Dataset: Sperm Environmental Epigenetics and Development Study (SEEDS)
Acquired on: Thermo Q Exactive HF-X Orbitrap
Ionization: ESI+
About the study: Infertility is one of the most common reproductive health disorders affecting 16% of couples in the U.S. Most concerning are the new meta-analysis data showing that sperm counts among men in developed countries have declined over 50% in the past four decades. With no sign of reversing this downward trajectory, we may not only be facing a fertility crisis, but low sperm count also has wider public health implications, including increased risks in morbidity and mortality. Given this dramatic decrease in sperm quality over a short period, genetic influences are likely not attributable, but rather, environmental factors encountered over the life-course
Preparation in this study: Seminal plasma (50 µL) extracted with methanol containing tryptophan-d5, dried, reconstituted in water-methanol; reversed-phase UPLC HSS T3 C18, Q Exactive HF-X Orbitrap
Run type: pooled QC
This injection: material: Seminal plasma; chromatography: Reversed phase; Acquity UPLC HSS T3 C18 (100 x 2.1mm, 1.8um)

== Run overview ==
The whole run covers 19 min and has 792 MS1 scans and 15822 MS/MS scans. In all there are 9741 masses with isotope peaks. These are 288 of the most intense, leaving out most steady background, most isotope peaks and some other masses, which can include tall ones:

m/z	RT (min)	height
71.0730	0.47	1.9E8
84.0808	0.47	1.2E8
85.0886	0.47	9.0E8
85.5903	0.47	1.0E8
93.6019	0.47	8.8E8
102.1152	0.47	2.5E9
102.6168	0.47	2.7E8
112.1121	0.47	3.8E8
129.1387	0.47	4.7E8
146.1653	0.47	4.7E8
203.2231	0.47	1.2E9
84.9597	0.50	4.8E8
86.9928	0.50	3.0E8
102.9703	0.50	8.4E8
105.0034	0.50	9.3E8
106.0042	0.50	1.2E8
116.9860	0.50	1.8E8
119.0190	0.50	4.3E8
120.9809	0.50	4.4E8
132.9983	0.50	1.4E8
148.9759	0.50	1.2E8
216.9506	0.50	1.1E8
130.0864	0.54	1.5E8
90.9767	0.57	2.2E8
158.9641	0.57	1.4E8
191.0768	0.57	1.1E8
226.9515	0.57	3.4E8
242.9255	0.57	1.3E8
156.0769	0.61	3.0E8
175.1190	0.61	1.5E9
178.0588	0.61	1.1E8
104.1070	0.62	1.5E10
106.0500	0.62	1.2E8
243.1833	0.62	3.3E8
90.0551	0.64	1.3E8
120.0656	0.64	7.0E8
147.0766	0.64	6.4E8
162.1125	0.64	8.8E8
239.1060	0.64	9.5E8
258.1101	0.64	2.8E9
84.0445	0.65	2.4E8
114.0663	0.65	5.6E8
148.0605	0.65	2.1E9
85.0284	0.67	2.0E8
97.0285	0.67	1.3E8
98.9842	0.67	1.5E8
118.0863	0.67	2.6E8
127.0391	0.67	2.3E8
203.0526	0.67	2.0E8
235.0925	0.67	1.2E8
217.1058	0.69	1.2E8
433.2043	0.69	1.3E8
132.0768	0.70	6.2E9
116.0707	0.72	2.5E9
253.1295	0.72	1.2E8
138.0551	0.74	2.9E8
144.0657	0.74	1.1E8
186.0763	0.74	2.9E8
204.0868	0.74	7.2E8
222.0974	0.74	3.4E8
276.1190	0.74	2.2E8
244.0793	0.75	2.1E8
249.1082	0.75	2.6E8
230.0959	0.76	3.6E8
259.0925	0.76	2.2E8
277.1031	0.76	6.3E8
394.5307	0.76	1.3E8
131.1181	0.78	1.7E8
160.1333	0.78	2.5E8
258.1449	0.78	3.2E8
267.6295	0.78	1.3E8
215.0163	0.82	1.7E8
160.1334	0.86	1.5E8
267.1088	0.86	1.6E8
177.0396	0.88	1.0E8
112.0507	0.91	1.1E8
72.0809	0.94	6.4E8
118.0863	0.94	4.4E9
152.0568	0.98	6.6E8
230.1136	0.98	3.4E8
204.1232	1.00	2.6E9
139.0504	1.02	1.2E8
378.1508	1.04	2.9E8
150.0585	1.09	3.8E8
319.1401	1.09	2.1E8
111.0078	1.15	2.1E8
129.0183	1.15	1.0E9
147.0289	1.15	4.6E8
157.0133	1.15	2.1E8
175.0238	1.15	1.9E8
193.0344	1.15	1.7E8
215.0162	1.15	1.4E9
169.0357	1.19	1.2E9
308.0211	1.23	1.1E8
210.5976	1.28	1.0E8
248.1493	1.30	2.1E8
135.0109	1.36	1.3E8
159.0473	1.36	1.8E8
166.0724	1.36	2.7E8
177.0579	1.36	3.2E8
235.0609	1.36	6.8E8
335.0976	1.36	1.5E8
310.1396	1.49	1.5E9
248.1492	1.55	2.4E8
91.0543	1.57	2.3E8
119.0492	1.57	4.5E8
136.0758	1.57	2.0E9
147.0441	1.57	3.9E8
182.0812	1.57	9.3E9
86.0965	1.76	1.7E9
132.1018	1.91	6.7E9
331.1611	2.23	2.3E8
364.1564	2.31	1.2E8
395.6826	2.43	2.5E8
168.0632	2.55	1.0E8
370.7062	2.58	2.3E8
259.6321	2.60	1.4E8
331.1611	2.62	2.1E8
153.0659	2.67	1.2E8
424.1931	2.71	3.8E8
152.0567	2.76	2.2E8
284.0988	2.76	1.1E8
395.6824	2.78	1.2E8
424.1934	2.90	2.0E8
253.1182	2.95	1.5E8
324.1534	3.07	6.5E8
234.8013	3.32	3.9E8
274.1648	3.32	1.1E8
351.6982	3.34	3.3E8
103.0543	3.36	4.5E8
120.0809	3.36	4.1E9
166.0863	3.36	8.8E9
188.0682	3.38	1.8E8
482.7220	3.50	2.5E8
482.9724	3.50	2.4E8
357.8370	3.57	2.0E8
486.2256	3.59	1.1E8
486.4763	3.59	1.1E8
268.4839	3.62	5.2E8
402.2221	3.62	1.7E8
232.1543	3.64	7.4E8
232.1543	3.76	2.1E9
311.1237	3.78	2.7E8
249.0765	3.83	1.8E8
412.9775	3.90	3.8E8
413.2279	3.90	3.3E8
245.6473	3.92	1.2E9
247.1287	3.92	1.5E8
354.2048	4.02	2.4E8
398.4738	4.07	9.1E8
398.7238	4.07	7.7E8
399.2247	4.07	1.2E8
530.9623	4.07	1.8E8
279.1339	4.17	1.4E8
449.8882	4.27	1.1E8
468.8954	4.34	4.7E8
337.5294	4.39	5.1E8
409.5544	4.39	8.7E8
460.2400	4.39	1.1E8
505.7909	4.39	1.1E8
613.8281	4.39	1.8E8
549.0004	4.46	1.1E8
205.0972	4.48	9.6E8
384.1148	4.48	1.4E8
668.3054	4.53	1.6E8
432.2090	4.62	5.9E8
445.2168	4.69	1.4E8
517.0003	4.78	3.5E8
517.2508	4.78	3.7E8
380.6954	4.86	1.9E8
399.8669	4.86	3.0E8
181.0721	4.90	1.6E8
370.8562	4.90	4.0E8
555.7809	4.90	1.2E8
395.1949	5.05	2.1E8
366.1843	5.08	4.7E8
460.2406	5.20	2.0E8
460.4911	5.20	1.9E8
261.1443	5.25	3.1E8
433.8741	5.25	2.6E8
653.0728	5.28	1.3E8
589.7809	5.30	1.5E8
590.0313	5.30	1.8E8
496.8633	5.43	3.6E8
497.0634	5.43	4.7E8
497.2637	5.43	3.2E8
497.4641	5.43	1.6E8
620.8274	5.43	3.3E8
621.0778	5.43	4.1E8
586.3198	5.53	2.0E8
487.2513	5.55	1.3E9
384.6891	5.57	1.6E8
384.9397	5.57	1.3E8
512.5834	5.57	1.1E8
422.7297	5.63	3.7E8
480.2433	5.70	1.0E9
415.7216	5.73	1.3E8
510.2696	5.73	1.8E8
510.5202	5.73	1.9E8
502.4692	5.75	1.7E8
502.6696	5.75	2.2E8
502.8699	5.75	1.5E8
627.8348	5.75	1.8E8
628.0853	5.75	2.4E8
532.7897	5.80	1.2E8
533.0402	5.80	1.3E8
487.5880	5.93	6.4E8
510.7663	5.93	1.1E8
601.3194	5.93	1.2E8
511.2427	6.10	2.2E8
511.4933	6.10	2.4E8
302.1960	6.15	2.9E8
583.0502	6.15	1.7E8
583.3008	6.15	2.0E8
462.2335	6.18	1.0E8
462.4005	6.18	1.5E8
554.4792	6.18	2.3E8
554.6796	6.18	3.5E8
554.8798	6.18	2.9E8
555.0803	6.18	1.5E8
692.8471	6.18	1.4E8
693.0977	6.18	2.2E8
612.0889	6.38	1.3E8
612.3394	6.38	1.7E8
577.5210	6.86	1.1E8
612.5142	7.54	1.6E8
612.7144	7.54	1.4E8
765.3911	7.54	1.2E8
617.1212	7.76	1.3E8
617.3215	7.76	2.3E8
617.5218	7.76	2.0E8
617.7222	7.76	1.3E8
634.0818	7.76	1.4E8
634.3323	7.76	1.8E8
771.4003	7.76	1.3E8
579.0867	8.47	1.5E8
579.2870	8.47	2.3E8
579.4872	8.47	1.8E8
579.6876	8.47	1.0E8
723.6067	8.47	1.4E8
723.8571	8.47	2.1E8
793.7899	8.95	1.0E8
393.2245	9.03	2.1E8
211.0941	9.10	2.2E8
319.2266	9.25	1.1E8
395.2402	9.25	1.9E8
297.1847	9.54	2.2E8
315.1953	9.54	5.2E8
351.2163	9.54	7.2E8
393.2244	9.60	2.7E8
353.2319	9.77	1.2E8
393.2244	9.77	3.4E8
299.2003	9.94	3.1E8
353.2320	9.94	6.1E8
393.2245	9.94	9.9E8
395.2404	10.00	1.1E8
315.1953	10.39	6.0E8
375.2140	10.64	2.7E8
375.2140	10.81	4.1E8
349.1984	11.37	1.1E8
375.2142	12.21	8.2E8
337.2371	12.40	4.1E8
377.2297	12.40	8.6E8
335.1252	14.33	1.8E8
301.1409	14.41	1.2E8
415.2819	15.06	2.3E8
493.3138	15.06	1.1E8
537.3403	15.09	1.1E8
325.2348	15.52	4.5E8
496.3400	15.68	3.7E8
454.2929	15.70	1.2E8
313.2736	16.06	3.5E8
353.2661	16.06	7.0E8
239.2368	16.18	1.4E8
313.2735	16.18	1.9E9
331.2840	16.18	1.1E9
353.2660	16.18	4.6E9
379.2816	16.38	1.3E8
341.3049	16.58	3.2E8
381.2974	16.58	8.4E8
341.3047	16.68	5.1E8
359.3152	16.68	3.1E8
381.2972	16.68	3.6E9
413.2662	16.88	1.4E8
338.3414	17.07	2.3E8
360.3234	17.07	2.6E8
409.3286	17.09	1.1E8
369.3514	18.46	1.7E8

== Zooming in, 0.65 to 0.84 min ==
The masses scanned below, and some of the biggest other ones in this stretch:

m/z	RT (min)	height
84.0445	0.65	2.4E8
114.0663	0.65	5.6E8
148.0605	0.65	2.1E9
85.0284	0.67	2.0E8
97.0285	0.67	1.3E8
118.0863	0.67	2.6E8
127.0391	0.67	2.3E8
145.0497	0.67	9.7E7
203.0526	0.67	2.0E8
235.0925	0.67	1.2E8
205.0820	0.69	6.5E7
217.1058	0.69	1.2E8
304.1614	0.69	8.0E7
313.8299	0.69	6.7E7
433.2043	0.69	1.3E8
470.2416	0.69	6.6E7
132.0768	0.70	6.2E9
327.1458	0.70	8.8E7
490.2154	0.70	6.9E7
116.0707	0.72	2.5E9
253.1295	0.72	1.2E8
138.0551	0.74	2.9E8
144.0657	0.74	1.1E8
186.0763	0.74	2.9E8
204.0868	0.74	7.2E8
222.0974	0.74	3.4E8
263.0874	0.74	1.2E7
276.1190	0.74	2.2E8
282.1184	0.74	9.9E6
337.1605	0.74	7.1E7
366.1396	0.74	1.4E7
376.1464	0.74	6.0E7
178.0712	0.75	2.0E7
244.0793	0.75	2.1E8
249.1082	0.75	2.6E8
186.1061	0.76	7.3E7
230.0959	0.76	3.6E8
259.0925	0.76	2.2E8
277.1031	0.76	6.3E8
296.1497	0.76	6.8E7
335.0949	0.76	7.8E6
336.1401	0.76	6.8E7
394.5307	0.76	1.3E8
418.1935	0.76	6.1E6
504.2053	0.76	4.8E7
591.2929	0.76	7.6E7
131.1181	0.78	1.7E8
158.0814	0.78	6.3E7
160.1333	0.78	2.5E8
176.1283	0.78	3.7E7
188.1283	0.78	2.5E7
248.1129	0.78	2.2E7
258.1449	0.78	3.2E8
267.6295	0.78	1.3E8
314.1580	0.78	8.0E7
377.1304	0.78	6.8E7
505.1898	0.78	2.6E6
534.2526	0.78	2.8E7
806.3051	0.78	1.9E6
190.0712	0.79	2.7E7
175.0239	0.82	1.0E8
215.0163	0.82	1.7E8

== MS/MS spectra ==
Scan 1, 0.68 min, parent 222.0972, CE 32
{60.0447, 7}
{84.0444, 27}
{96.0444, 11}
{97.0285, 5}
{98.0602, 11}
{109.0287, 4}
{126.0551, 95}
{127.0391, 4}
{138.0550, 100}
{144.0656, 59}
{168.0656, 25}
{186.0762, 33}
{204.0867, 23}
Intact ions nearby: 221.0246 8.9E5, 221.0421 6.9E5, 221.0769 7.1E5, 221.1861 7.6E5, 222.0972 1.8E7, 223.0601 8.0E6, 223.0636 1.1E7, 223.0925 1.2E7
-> Level 2: N-acetylglucosamine | C8H15NO6 | [M+H]+ | CC(O)=NC1C(O)OC(CO)C(O)C1O Ambiguous: N-Acetyl-D-Mannosamine (CC(O)=NC(C=O)C(O)C(O)C(O)CO) fits too. Class: Organic oxygen compounds > Organooxygen compounds.
Peaks: 204.0867 C8H14NO5+ (H2O lost); 186.0762 C8H12NO4+ (2 H2O lost); 168.0656 C8H10NO3+ (3 H2O lost); 144.0656 C6H10NO3+ (C2H6O3 lost); 138.0550 C7H8NO2+; 127.0391 C6H7O3+; 126.0551 C6H8NO2+; 109.0287 C6H5O2+; 98.0602 C5H8NO+; 97.0285 C5H5O2+; 96.0444 C5H6NO+; 84.0444 C4H6NO+; 60.0447 C2H6NO+

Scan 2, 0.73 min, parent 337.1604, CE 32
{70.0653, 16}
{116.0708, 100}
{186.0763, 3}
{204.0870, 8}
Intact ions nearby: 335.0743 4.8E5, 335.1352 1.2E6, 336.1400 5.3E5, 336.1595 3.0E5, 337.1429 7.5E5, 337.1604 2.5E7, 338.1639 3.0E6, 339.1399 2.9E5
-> Tentative composition C13H25N2O8+.
Structure candidates for C13H24N2O8 [M+H]+, most likely first: CC(=O)NC1C(O)OC(CO)C(O)C1OC(C)CNCC(=O)O: 0.43; other: 0.57
Peaks: 204.0870 C8H14NO5+; 116.0708 C5H10NO2+; 70.0653 C4H8N+

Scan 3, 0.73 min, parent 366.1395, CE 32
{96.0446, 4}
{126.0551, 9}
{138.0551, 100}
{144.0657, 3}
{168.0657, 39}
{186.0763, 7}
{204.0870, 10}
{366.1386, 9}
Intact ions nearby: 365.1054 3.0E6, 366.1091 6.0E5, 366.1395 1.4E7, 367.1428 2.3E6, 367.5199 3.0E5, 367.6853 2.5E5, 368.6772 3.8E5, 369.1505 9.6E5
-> The ion is C14H24NO10+. Class: Organooxygen compounds.
Peaks: 366.1386 C14H24NO10+ (precursor); 204.0870 C8H14NO5+; 186.0763 C8H12NO4+; 168.0657 C8H10NO3+; 138.0551 C7H8NO2+; 126.0551 C6H8NO2+; 96.0446 C5H6NO+

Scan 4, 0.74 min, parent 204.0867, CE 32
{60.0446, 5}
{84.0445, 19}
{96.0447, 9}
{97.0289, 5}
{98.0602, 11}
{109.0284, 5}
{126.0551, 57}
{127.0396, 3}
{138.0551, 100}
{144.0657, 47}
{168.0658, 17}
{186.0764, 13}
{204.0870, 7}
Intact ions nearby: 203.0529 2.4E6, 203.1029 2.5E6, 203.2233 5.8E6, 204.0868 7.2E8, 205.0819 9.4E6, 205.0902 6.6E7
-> Appears at about the same time as scan 1, and together they fit one molecule, C8H15NO6, as [M+H]+ there and [M+H-H2O]+ here. So this ion is probably C8H14NO5+.
Peaks: 204.0870 C8H14NO5+ (precursor); 186.0764 C8H12NO4+ (H2O lost); 168.0658 C8H10NO3+ (2 H2O lost); 144.0657 C6H10NO3+ (C2H4O2 lost); 138.0551 C7H8NO2+; 126.0551 C6H8NO2+ (C2H6O3 lost); 109.0284 C6H5O2+; 98.0602 C5H8NO+; 97.0289 C5H5O2+; 96.0447 C5H6NO+; 84.0445 C4H6NO+; 60.0446 C2H6NO+

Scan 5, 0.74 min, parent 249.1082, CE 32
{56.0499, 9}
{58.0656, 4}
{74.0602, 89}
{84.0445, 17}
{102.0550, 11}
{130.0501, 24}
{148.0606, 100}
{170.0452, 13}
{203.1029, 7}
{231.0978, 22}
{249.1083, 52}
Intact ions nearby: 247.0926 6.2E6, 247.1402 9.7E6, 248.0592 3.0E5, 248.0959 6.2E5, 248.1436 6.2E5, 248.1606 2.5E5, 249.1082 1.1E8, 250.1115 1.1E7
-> The ion is C9H17N2O6+. Class: Carboxylic acids and derivatives.
Peaks: 249.1083 C9H17N2O6+ (precursor); 231.0978 C9H15N2O5+ (H2O lost); 203.1029 C8H15N2O4+ (CH2O2 lost); 170.0452 C7H8NO4+; 148.0606 C5H10NO4+; 130.0501 C5H8NO3+; 102.0550 C4H8NO2+; 84.0445 C4H6NO+; 74.0602 C3H8NO+; 56.0499 C3H6N+

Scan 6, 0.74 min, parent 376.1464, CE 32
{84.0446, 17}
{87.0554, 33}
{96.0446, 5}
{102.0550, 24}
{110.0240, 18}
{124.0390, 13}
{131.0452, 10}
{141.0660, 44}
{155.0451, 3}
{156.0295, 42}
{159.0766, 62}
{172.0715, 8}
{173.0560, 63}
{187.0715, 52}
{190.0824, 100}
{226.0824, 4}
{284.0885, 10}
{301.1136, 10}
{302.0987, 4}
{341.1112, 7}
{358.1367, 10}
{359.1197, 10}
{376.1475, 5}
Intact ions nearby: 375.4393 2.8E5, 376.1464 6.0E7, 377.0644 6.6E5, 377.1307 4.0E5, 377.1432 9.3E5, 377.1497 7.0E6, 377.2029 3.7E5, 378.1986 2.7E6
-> Likely formula C13H21N5O8 ([M+H]+, ion C13H22N5O8+). Class: Polypeptides.
Structure candidates for C13H21N5O8 [M+H]+, most likely first: NCC(=O)NC(CCC(=O)O)C(=O)NC(CC(N)=O)C(=O)NCC(=O)O (in silico): 0.18; other: 0.82
Peaks: 376.1475 C13H22N5O8+ (precursor); 359.1197 C13H19N4O8+ (NH3 lost); 358.1367 C13H20N5O7+ (H2O lost); 301.1136 C11H17N4O6+ (C2H5NO2 lost); 284.0885 C11H14N3O6+ (C2H8N2O2 lost); 226.0824 C9H12N3O4+; 190.0824 C6H12N3O4+; 187.0715 C7H11N2O4+; 173.0560 C6H9N2O4+; 172.0715 C6H10N3O3+; 159.0766 C6H11N2O3+; 156.0295 C6H6NO4+; 141.0660 C6H9N2O2+; 131.0452 C4H7N2O3+; 124.0390 C6H6NO2+; 110.0240 C5H4NO2+; 102.0550 C4H8NO2+; 96.0446 C5H6NO+; 87.0554 C3H7N2O+; 84.0446 C4H6NO+

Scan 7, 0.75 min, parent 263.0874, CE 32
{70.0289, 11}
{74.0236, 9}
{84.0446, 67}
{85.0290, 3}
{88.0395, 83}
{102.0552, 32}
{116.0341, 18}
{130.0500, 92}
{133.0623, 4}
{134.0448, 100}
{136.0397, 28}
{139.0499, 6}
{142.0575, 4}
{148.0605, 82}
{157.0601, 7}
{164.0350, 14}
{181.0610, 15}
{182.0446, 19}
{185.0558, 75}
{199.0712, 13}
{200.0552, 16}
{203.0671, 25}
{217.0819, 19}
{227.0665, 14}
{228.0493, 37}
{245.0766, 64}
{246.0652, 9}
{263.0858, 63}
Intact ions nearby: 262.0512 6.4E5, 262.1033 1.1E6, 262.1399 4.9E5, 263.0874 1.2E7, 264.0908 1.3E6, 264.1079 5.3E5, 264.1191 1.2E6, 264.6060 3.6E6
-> Best formula C9H14N2O7 as [M+H]+; not identified further.
Peaks: 263.0858 C9H15N2O7+ (precursor); 245.0766 C9H13N2O6+ (H2O lost); 227.0665 C9H11N2O5+ (2 H2O lost); 217.0819 C8H13N2O5+ (CH2O2 lost); 203.0671 C7H11N2O5+ (C2H4O2 lost); 200.0552 C8H10NO5+ (CH5NO2 lost); 199.0712 C8H11N2O4+ (CH2O2 + H2O lost); 185.0558 C7H9N2O4+ (C2H6O3 lost); 182.0446 C8H8NO4+; 181.0610 C8H9N2O3+; 164.0350 C8H6NO3+; 157.0601 C6H9N2O3+; 148.0605 C5H10NO4+; 139.0499 C6H7N2O2+; 136.0397 C7H6NO2+; 134.0448 C4H8NO4+; 130.0500 C5H8NO3+; 116.0341 C4H6NO3+; 102.0552 C4H8NO2+; 88.0395 C3H6NO2+; 84.0446 C4H6NO+; 74.0236 C2H4NO2+; 70.0289 C3H4NO+

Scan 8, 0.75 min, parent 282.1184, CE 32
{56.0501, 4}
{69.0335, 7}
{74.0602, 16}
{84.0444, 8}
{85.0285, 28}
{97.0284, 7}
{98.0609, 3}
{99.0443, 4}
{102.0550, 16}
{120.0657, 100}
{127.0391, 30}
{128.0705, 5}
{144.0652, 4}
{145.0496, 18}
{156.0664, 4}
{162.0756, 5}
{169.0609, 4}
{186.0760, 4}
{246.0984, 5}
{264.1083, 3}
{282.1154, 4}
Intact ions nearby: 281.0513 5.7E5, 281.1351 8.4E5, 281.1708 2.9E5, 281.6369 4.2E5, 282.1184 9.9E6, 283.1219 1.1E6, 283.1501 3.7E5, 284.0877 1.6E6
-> Likely formula C10H19NO8 ([M+H]+, ion C10H20NO8+). Class: Carboxylic acids and derivatives.
Structure candidates for C10H19NO8 [M+H]+, most likely first: CC(O)C(NC1(CO)OC(CO)C(O)C1O)C(=O)O: 0.18; CC(O)C(NC1OC(CO)C(O)C(O)C1O)C(=O)O: 0.15; CC(OCC1OC(O)C(O)C(O)C1O)C(N)C(=O)O: 0.06; O-(alpha-mannosyl)-threonine, CC(OC1OC(CO)C(O)C(O)C1O)C(N)C(=O)O: 0.05; other: 0.56
Peaks: 282.1154 C10H20NO8+ (precursor); 246.0984 C10H16NO6+ (2 H2O lost); 162.0756 C6H12NO4+; 145.0496 C6H9O4+; 128.0705 C6H10NO2+; 127.0391 C6H7O3+; 120.0657 C4H10NO3+; 102.0550 C4H8NO2+; 97.0284 C5H5O2+; 85.0285 C4H5O2+; 84.0444 C4H6NO+; 74.0602 C3H8NO+; 69.0335 C4H5O+

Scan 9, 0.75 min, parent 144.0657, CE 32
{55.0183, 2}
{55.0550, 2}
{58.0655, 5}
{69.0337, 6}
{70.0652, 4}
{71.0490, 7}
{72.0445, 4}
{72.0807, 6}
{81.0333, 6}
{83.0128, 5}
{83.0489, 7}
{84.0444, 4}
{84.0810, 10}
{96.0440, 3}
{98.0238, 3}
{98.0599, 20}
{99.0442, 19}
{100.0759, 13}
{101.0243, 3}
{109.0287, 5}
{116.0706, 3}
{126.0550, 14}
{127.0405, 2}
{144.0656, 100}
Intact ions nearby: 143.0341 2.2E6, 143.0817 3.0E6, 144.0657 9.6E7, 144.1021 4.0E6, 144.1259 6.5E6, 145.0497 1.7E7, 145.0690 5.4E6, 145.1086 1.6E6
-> Comes out with scan 1, whose fragments include this mass, so it may be a piece formed before the scan. Without that clue: The ion is C6H10NO3+. May be an in-source fragment.
Peaks: 144.0656 C6H10NO3+ (precursor); 126.0550 C6H8NO2+ (H2O lost); 116.0706 C5H10NO2+ (CO lost); 109.0287 C6H5O2+ (H2O + NH3 lost); 101.0243 C4H5O3+ (C2H5N lost); 100.0759 C5H10NO+ (CO2 lost); 99.0442 C5H7O2+ (CH3NO lost); 98.0599 C5H8NO+ (CH2O2 lost); 98.0238 C4H4NO2+ (C2H6O lost); 96.0440 C5H6NO+ (CH4O2 lost); 84.0444 C4H6NO+ (C2H4O2 lost); 83.0489 C5H7O+ (CH3NO2 lost); 83.0128 C4H3O2+ (C2H7NO lost); 81.0333 C5H5O+ (CH5NO2 lost); 72.0807 C4H10N+ (C2O3 lost); 72.0445 C3H6NO+ (C3H4O2 lost); 71.0490 C4H7O+ (C2H3NO2 lost); 70.0652 C4H8N+ (C2H2O3 lost); 69.0337 C4H5O+ (C2H5NO2 lost); 58.0655 C3H8N+ (C3H2O3 lost); 55.0550 C4H7+ (C2H3NO3 lost); 55.0183 C3H3O+ (C3H7NO2 lost)

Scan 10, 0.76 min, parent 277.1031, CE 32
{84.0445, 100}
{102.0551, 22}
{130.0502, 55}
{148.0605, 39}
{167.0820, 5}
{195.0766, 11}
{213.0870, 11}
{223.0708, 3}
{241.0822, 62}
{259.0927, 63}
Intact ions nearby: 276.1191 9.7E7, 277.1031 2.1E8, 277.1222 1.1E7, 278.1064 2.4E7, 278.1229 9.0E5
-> Likely formula C10H16N2O7 ([M+H]+, ion C10H17N2O7+). Class: Carboxylic acids and derivatives.
Structure candidates for C10H16N2O7 [M+H]+, most likely first: Glu-glu, NC(CCC(=O)O)C(=O)NC(CCC(=O)O)C(=O)O: 0.19; .gamma.-Glutamyl-L-glutamic Acid, NC(CCC(=O)NC(CCC(=O)O)C(=O)O)C(=O)O: 0.04; other: 0.77
Peaks: 259.0927 C10H15N2O6+ (H2O lost); 241.0822 C10H13N2O5+ (2 H2O lost); 213.0870 C9H13N2O4+ (CH2O2 + H2O lost); 195.0766 C9H11N2O3+; 167.0820 C8H11N2O2+; 148.0605 C5H10NO4+; 130.0502 C5H8NO3+; 102.0551 C4H8NO2+; 84.0445 C4H6NO+

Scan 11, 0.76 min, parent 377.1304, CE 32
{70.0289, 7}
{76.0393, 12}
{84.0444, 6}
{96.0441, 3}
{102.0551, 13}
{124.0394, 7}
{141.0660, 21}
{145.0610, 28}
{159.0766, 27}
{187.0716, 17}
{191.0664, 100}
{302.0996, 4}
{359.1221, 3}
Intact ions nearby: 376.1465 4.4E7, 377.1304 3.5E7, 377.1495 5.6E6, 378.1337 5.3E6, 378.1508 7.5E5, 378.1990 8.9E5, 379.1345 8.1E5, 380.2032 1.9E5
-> Likely formula C13H20N4O9 ([M+H]+, ion C13H21N4O9+).
Structure candidates for C13H20N4O9 [M+H]+, most likely first: NCC(=O)NC(CCC(=O)O)C(=O)NC(CC(=O)O)C(=O)NCC(=O)O (in silico): 0.11; other: 0.89
Peaks: 191.0664 C6H11N2O5+; 187.0716 C7H11N2O4+; 159.0766 C6H11N2O3+; 145.0610 C5H9N2O3+; 141.0660 C6H9N2O2+; 124.0394 C6H6NO2+; 102.0551 C4H8NO2+; 84.0444 C4H6NO+; 76.0393 C2H6NO2+; 70.0289 C3H4NO+

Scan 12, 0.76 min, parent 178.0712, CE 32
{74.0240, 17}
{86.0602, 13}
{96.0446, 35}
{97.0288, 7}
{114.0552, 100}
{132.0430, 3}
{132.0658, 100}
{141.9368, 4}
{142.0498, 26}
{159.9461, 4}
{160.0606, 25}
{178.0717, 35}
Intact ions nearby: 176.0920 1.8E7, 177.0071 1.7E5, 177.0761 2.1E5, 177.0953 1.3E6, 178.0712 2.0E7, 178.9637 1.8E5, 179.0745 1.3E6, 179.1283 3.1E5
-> The ion is C6H12NO5+. Class: Carboxylic acids and derivatives.
Peaks: 178.0717 C6H12NO5+ (precursor); 160.0606 C6H10NO4+ (H2O lost); 142.0498 C6H8NO3+ (2 H2O lost); 132.0658 C5H10NO3+ (CH2O2 lost); 114.0552 C5H8NO2+ (CH2O2 + H2O lost); 97.0288 C5H5O2+; 96.0446 C5H6NO+; 86.0602 C4H8NO+ (C2H4O4 lost); 74.0240 C2H4NO2+

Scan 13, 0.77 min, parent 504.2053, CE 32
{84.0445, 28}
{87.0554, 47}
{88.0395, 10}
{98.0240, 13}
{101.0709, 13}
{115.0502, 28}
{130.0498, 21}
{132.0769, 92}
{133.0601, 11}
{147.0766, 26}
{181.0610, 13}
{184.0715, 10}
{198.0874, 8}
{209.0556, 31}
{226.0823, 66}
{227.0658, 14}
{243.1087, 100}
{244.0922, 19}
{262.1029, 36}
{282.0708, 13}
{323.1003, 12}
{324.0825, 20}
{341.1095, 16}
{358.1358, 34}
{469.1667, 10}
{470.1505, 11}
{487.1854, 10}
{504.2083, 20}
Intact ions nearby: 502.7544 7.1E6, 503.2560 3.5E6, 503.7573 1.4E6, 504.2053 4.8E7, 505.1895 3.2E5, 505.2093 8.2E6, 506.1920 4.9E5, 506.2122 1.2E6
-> Likely formula C18H29N7O10 ([M+H]+, ion C18H30N7O10+).
Structure candidates for C18H29N7O10 [M+H]+, most likely first: NC(=O)CCC(NC(=O)C(CC(=O)O)NC(=O)C(CCC(N)=O)NC(=O)C(N)CC(N)=O)C(=O)O (in silico): 0.21; other: 0.79
Peaks: 504.2083 C18H30N7O10+ (precursor); 469.1667 C18H25N6O9+ (H2O + NH3 lost); 358.1358 C13H20N5O7+; 341.1095 C13H17N4O7+; 324.0825 C13H14N3O7+; 282.0708 C9H10N6O5+•; 262.1029 C9H16N3O6+; 244.0922 C9H14N3O5+; 243.1087 C9H15N4O4+; 227.0658 C9H11N2O5+; 226.0823 C9H12N3O4+; 209.0556 C9H9N2O4+; 198.0874 C8H12N3O3+; 184.0715 C7H10N3O3+; 181.0610 C8H9N2O3+; 147.0766 C5H11N2O3+; 133.0601 C4H9N2O3+; 132.0769 C4H10N3O2+; 130.0498 C5H8NO3+; 115.0502 C4H7N2O2+; 101.0709 C4H9N2O+; 98.0240 C4H4NO2+; 88.0395 C3H6NO2+; 87.0554 C3H7N2O+; 84.0445 C4H6NO+

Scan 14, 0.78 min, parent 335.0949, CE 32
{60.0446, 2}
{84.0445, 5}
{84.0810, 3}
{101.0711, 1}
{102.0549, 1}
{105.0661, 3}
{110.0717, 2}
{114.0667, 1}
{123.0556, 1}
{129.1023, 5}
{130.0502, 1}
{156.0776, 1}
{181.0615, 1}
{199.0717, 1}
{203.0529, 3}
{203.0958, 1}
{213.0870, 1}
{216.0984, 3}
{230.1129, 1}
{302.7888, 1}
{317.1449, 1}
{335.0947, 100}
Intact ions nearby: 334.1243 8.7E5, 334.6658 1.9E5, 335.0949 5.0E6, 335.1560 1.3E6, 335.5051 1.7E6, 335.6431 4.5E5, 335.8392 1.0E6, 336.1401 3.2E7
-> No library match. Formula candidates: C9H15N6O8+, score 0.33. Neutral losses: C5H8O4 to 203.0529. By mass alone: 130.0502 C5H8NO3+, 129.1023 C6H13N2O+, 123.0556 C6H7N2O+, 114.0667 C4H8N3O+, 110.0717 C5H8N3+, 105.0661 C3H9N2O2+, 102.0549 C4H8NO2+, 101.0711 C4H9N2O+, 84.0810 C5H10N+, 84.0445 C4H6NO+, 60.0446 C2H6NO+.

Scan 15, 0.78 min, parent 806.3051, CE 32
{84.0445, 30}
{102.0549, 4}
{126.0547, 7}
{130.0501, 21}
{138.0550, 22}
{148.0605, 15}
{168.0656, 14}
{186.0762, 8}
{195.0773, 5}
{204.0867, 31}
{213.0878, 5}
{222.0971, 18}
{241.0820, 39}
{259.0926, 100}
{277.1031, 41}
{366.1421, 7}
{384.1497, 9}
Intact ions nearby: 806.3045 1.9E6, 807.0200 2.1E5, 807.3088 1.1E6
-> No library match. Formula: undetermined. By mass alone: 168.0656 C8H10NO3+, 148.0605 C5H10NO4+, 138.0550 C7H8NO2+, 130.0501 C5H8NO3+, 126.0547 C6H8NO2+, 84.0445 C4H6NO+.

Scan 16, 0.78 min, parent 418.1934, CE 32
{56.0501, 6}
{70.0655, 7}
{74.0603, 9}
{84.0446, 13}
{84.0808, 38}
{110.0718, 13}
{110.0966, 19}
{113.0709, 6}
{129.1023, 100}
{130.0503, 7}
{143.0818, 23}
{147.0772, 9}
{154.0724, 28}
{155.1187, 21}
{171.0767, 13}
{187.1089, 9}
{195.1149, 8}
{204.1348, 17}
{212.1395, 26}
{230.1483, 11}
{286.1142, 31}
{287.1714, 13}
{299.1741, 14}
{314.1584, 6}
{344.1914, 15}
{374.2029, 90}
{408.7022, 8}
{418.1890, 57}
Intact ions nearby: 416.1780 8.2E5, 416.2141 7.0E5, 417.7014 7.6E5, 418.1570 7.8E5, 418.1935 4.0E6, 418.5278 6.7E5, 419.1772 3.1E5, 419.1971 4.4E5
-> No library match. Formula candidates: C16H28N5O8+, score 0.30. Neutral losses: CO2 to 374.2029. By mass alone: 171.0767 C7H11N2O3+, 147.0772 C5H11N2O3+, 143.0818 C6H11N2O2+, 130.0503 C5H8NO3+, 129.1023 C6H13N2O+, 113.0709 C5H9N2O+, 110.0966 C7H12N+, 84.0808 C5H10N+, 84.0446 C4H6NO+, 74.0603 C3H8NO+, 70.0655 C4H8N+, 56.0501 C3H6N+.

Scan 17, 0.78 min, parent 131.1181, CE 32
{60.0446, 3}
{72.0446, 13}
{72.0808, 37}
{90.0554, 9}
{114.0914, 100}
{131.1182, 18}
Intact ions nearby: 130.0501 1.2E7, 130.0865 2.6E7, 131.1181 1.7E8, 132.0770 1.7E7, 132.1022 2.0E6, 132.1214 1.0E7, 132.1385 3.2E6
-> The ion is C6H15N2O+. Class: Carboximidic acids and derivatives. May be an in-source fragment.
Peaks: 131.1182 C6H15N2O+ (precursor); 114.0914 C6H12NO+ (NH3 lost); 72.0808 C4H10N+ (C2H5NO lost); 72.0446 C3H6NO+ (C3H9N lost)

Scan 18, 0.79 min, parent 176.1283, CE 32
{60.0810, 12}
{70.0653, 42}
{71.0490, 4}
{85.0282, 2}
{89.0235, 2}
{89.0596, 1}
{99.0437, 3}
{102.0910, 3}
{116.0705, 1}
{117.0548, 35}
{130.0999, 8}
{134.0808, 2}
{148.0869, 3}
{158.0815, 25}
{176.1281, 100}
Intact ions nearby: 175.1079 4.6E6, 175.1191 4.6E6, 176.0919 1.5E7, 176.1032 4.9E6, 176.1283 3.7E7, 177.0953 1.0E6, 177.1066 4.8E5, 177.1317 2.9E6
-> The ion is C8H18NO3+.
Structure candidates for C8H18NO3 [M]+, most likely first: [(2R)-2-hydroxy-4-methoxy-4-oxobutyl]-trimethylazanium, COC(=O)CC(O)C[N+](C)(C)C: 0.17; other: 0.83
Peaks: 176.1281 C8H18NO3+ (precursor); 117.0548 C5H9O3+ (C3H9N lost); 102.0910 C5H12NO+ (C3H6O2 lost); 99.0437 C5H7O2+; 89.0235 C3H5O3+ (C5H13N lost); 85.0282 C4H5O2+; 71.0490 C4H7O+; 70.0653 C4H8N+; 60.0810 C3H10N+

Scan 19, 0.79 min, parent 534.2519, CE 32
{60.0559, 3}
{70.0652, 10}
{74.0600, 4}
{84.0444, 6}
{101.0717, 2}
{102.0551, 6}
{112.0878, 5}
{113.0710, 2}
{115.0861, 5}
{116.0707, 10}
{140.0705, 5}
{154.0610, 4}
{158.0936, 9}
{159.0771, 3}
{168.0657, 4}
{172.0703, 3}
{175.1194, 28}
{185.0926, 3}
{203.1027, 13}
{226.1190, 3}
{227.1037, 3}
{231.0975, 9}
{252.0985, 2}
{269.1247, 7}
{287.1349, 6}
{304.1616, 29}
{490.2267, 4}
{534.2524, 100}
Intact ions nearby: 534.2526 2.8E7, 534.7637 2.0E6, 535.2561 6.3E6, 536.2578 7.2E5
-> Likely formula C20H35N7O10 ([M+H]+, ion C20H36N7O10+). Class: Polypeptides.
Structure candidates for C20H35N7O10 [M+H]+, most likely first: CC(O)C(N)C(=O)NC(CCC(=O)O)C(=O)NC(CCC(=O)O)C(=O)NC(CCCNC(=N)N)C(=O)O (in silico): 0.18; other: 0.82
Peaks: 534.2524 C20H36N7O10+ (precursor); 490.2267 C18H32N7O9+ (C2H4O lost); 304.1616 C11H22N5O5+; 269.1247 C11H17N4O4+; 231.0975 C9H15N2O5+; 226.1190 C10H16N3O3+; 203.1027 C8H15N2O4+; 185.0926 C8H13N2O3+; 175.1194 C6H15N4O2+; 168.0657 C8H10NO3+; 159.0771 C6H11N2O3+; 154.0610 C6H8N3O2+; 140.0705 C7H10NO2+; 116.0707 C5H10NO2+; 115.0861 C5H11N2O+; 113.0710 C5H9N2O+; 112.0878 C5H10N3+; 102.0551 C4H8NO2+; 101.0717 C4H9N2O+; 84.0444 C4H6NO+; 74.0600 C3H8NO+; 70.0652 C4H8N+

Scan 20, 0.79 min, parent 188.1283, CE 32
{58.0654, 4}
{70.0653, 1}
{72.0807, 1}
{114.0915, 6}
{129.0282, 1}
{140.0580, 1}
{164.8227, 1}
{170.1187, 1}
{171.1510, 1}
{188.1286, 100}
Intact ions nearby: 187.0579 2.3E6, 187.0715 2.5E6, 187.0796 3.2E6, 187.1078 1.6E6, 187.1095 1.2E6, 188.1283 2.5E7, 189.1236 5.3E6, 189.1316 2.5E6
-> The ion is C9H18NO3+.
Peaks: 188.1286 C9H18NO3+ (precursor); 170.1187 C9H16NO2+ (H2O lost); 114.0915 C6H12NO+ (C3H6O2 lost); 72.0807 C4H10N+; 70.0653 C4H8N+; 58.0654 C3H8N+

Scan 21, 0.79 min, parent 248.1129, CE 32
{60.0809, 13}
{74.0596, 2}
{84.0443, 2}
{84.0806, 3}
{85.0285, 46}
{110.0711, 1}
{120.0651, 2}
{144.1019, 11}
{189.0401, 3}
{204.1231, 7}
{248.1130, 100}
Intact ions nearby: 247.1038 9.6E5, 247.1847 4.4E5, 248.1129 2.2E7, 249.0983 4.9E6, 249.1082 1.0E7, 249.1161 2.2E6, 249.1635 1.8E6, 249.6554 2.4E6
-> Putatively Malonylcarnitine (C10H17NO6, [M+H]+): C[N+](C)(C)CC(CC(=O)[O-])OC(=O)CC(=O)O. Belongs to Lipids and lipid-like molecules / Fatty Acyls.
Peaks: 248.1130 C10H18NO6+ (precursor); 204.1231 C9H18NO4+ (CO2 lost); 144.1019 C7H14NO2+; 85.0285 C4H5O2+ acylcarnitine marker; 60.0809 C3H10N+ protonated trimethylamine

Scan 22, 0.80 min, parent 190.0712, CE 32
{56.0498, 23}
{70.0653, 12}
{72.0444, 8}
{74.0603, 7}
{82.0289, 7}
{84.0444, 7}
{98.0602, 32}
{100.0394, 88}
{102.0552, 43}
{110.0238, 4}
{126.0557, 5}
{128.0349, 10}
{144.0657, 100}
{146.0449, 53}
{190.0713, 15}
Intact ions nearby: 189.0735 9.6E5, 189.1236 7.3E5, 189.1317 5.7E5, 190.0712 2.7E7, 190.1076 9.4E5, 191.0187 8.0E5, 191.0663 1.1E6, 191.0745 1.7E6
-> Likely formula C7H11NO5 ([M+H]+, ion C7H12NO5+). Class: Carboxylic acids and derivatives.
Peaks: 190.0713 C7H12NO5+ (precursor); 146.0449 C5H8NO4+ (C2H4O lost); 144.0657 C6H10NO3+ (CH2O2 lost); 128.0349 C5H6NO3+ (C2H6O2 lost); 126.0557 C6H8NO2+ (CH2O2 + H2O lost); 102.0552 C4H8NO2+ (C3H4O3 lost); 100.0394 C4H6NO2+ (C3H6O3 lost); 98.0602 C5H8NO+ (C2H4O4 lost); 84.0444 C4H6NO+; 82.0289 C4H4NO+; 74.0603 C3H8NO+; 72.0444 C3H6NO+; 70.0653 C4H8N+; 56.0498 C3H6N+

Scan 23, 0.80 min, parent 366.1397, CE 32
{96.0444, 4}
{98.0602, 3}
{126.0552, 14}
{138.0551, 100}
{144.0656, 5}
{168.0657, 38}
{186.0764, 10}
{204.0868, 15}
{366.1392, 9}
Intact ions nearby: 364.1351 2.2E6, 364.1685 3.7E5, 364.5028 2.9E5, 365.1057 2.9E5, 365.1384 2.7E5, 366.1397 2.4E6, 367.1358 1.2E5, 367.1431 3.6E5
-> The ion is C14H24NO10+. Class: Organooxygen compounds.
Peaks: 366.1392 C14H24NO10+ (precursor); 204.0868 C8H14NO5+; 186.0764 C8H12NO4+; 168.0657 C8H10NO3+; 144.0656 C6H10NO3+; 138.0551 C7H8NO2+; 126.0552 C6H8NO2+; 96.0444 C5H6NO+

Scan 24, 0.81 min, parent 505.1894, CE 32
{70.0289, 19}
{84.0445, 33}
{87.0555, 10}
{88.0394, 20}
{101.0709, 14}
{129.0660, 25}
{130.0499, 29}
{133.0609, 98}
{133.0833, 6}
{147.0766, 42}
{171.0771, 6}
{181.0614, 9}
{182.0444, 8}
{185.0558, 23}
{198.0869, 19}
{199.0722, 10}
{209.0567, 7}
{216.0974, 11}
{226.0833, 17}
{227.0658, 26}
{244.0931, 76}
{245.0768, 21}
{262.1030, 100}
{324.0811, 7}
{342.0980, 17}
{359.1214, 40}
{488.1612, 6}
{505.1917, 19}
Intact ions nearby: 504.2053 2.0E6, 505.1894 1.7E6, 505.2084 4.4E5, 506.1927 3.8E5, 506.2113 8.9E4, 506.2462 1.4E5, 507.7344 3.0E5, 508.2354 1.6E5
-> Likely formula C18H28N6O11 ([M+H]+, ion C18H29N6O11+). Class: Polypeptides.
Peaks: 505.1917 C18H29N6O11+ (precursor); 488.1612 C18H26N5O11+ (NH3 lost); 262.1030 C9H16N3O6+; 245.0768 C9H13N2O6+; 244.0931 C9H14N3O5+; 227.0658 C9H11N2O5+; 226.0833 C9H12N3O4+; 216.0974 C8H14N3O4+; 198.0869 C8H12N3O3+; 185.0558 C7H9N2O4+; 182.0444 C8H8NO4+; 181.0614 C8H9N2O3+; 171.0771 C7H11N2O3+; 147.0766 C5H11N2O3+; 133.0609 C4H9N2O3+; 130.0499 C5H8NO3+; 129.0660 C5H9N2O2+; 101.0709 C4H9N2O+; 88.0394 C3H6NO2+; 87.0555 C3H7N2O+; 84.0445 C4H6NO+; 70.0289 C3H4NO+

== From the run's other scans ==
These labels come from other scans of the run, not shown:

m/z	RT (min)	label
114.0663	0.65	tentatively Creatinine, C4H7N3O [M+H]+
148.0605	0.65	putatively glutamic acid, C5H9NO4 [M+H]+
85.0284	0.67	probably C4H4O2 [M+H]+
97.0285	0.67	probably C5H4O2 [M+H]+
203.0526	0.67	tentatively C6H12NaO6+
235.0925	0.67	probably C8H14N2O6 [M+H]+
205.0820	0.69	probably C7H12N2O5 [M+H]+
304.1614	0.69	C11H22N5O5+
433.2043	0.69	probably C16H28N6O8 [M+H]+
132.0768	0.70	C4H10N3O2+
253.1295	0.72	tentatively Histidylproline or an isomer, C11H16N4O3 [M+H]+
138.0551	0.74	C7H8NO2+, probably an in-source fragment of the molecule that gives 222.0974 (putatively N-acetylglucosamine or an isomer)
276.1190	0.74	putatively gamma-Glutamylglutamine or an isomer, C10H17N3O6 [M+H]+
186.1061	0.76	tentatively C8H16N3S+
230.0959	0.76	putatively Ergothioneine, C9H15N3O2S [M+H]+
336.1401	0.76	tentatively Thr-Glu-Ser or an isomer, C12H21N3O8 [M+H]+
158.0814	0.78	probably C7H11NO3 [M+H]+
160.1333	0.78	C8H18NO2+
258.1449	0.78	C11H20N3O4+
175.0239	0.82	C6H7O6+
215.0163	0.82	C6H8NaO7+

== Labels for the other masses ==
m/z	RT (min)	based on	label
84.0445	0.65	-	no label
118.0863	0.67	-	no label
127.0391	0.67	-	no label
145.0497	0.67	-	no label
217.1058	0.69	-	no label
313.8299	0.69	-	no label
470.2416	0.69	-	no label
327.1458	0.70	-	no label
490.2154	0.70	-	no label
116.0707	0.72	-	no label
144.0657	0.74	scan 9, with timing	C6H10NO3+, probably an in-source fragment of the molecule that gives 222.0974 (putatively N-acetylglucosamine or an isomer)
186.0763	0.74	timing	probably [M+H-2H2O]+ of the molecule that gives 222.0974 (putatively N-acetylglucosamine or an isomer)
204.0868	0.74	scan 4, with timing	probably [M+H-H2O]+ of the molecule that gives 222.0974 (putatively N-acetylglucosamine or an isomer)
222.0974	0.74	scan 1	putatively N-acetylglucosamine or an isomer, C8H15NO6 [M+H]+
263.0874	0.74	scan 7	probably C9H14N2O7 [M+H]+
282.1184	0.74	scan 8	probably C10H19NO8 [M+H]+
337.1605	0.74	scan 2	tentatively C13H25N2O8+
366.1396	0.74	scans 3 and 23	C14H24NO10+
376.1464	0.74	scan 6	probably C13H21N5O8 [M+H]+
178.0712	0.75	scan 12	C6H12NO5+
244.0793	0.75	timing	probably [M+Na]+ of the molecule that gives 222.0974 (putatively N-acetylglucosamine or an isomer)
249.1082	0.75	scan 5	C9H17N2O6+
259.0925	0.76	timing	probably [M+H-H2O]+ of the molecule that gives 277.1031 (C10H16N2O7)
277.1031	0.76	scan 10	probably C10H16N2O7 [M+H]+
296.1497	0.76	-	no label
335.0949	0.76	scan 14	no label
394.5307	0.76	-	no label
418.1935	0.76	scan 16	no label
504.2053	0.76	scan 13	probably C18H29N7O10 [M+H]+
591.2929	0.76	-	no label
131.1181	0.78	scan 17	C6H15N2O+
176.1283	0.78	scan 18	C8H18NO3+
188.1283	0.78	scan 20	C9H18NO3+
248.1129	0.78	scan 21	putatively Malonylcarnitine, C10H17NO6 [M+H]+
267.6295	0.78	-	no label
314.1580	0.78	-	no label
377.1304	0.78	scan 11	probably C13H20N4O9 [M+H]+
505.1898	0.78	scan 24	probably C18H28N6O11 [M+H]+
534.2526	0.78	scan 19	probably C20H35N7O10 [M+H]+
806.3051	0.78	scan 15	no label
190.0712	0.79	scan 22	probably C7H11NO5 [M+H]+

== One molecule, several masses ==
- At 0.74 min, 6 masses probably come from one molecule, putatively N-acetylglucosamine or an isomer (C8H15NO6): 222.0974 [M+H]+, 244.0793 [M+Na]+, 204.0868 [M+H-H2O]+, 186.0763 [M+H-2H2O]+, 138.0551 fragment and 144.0657 fragment.
- At 0.76 min, 2 masses probably come from one molecule, C10H16N2O7: 277.1031 [M+H]+ and 259.0925 [M+H-H2O]+.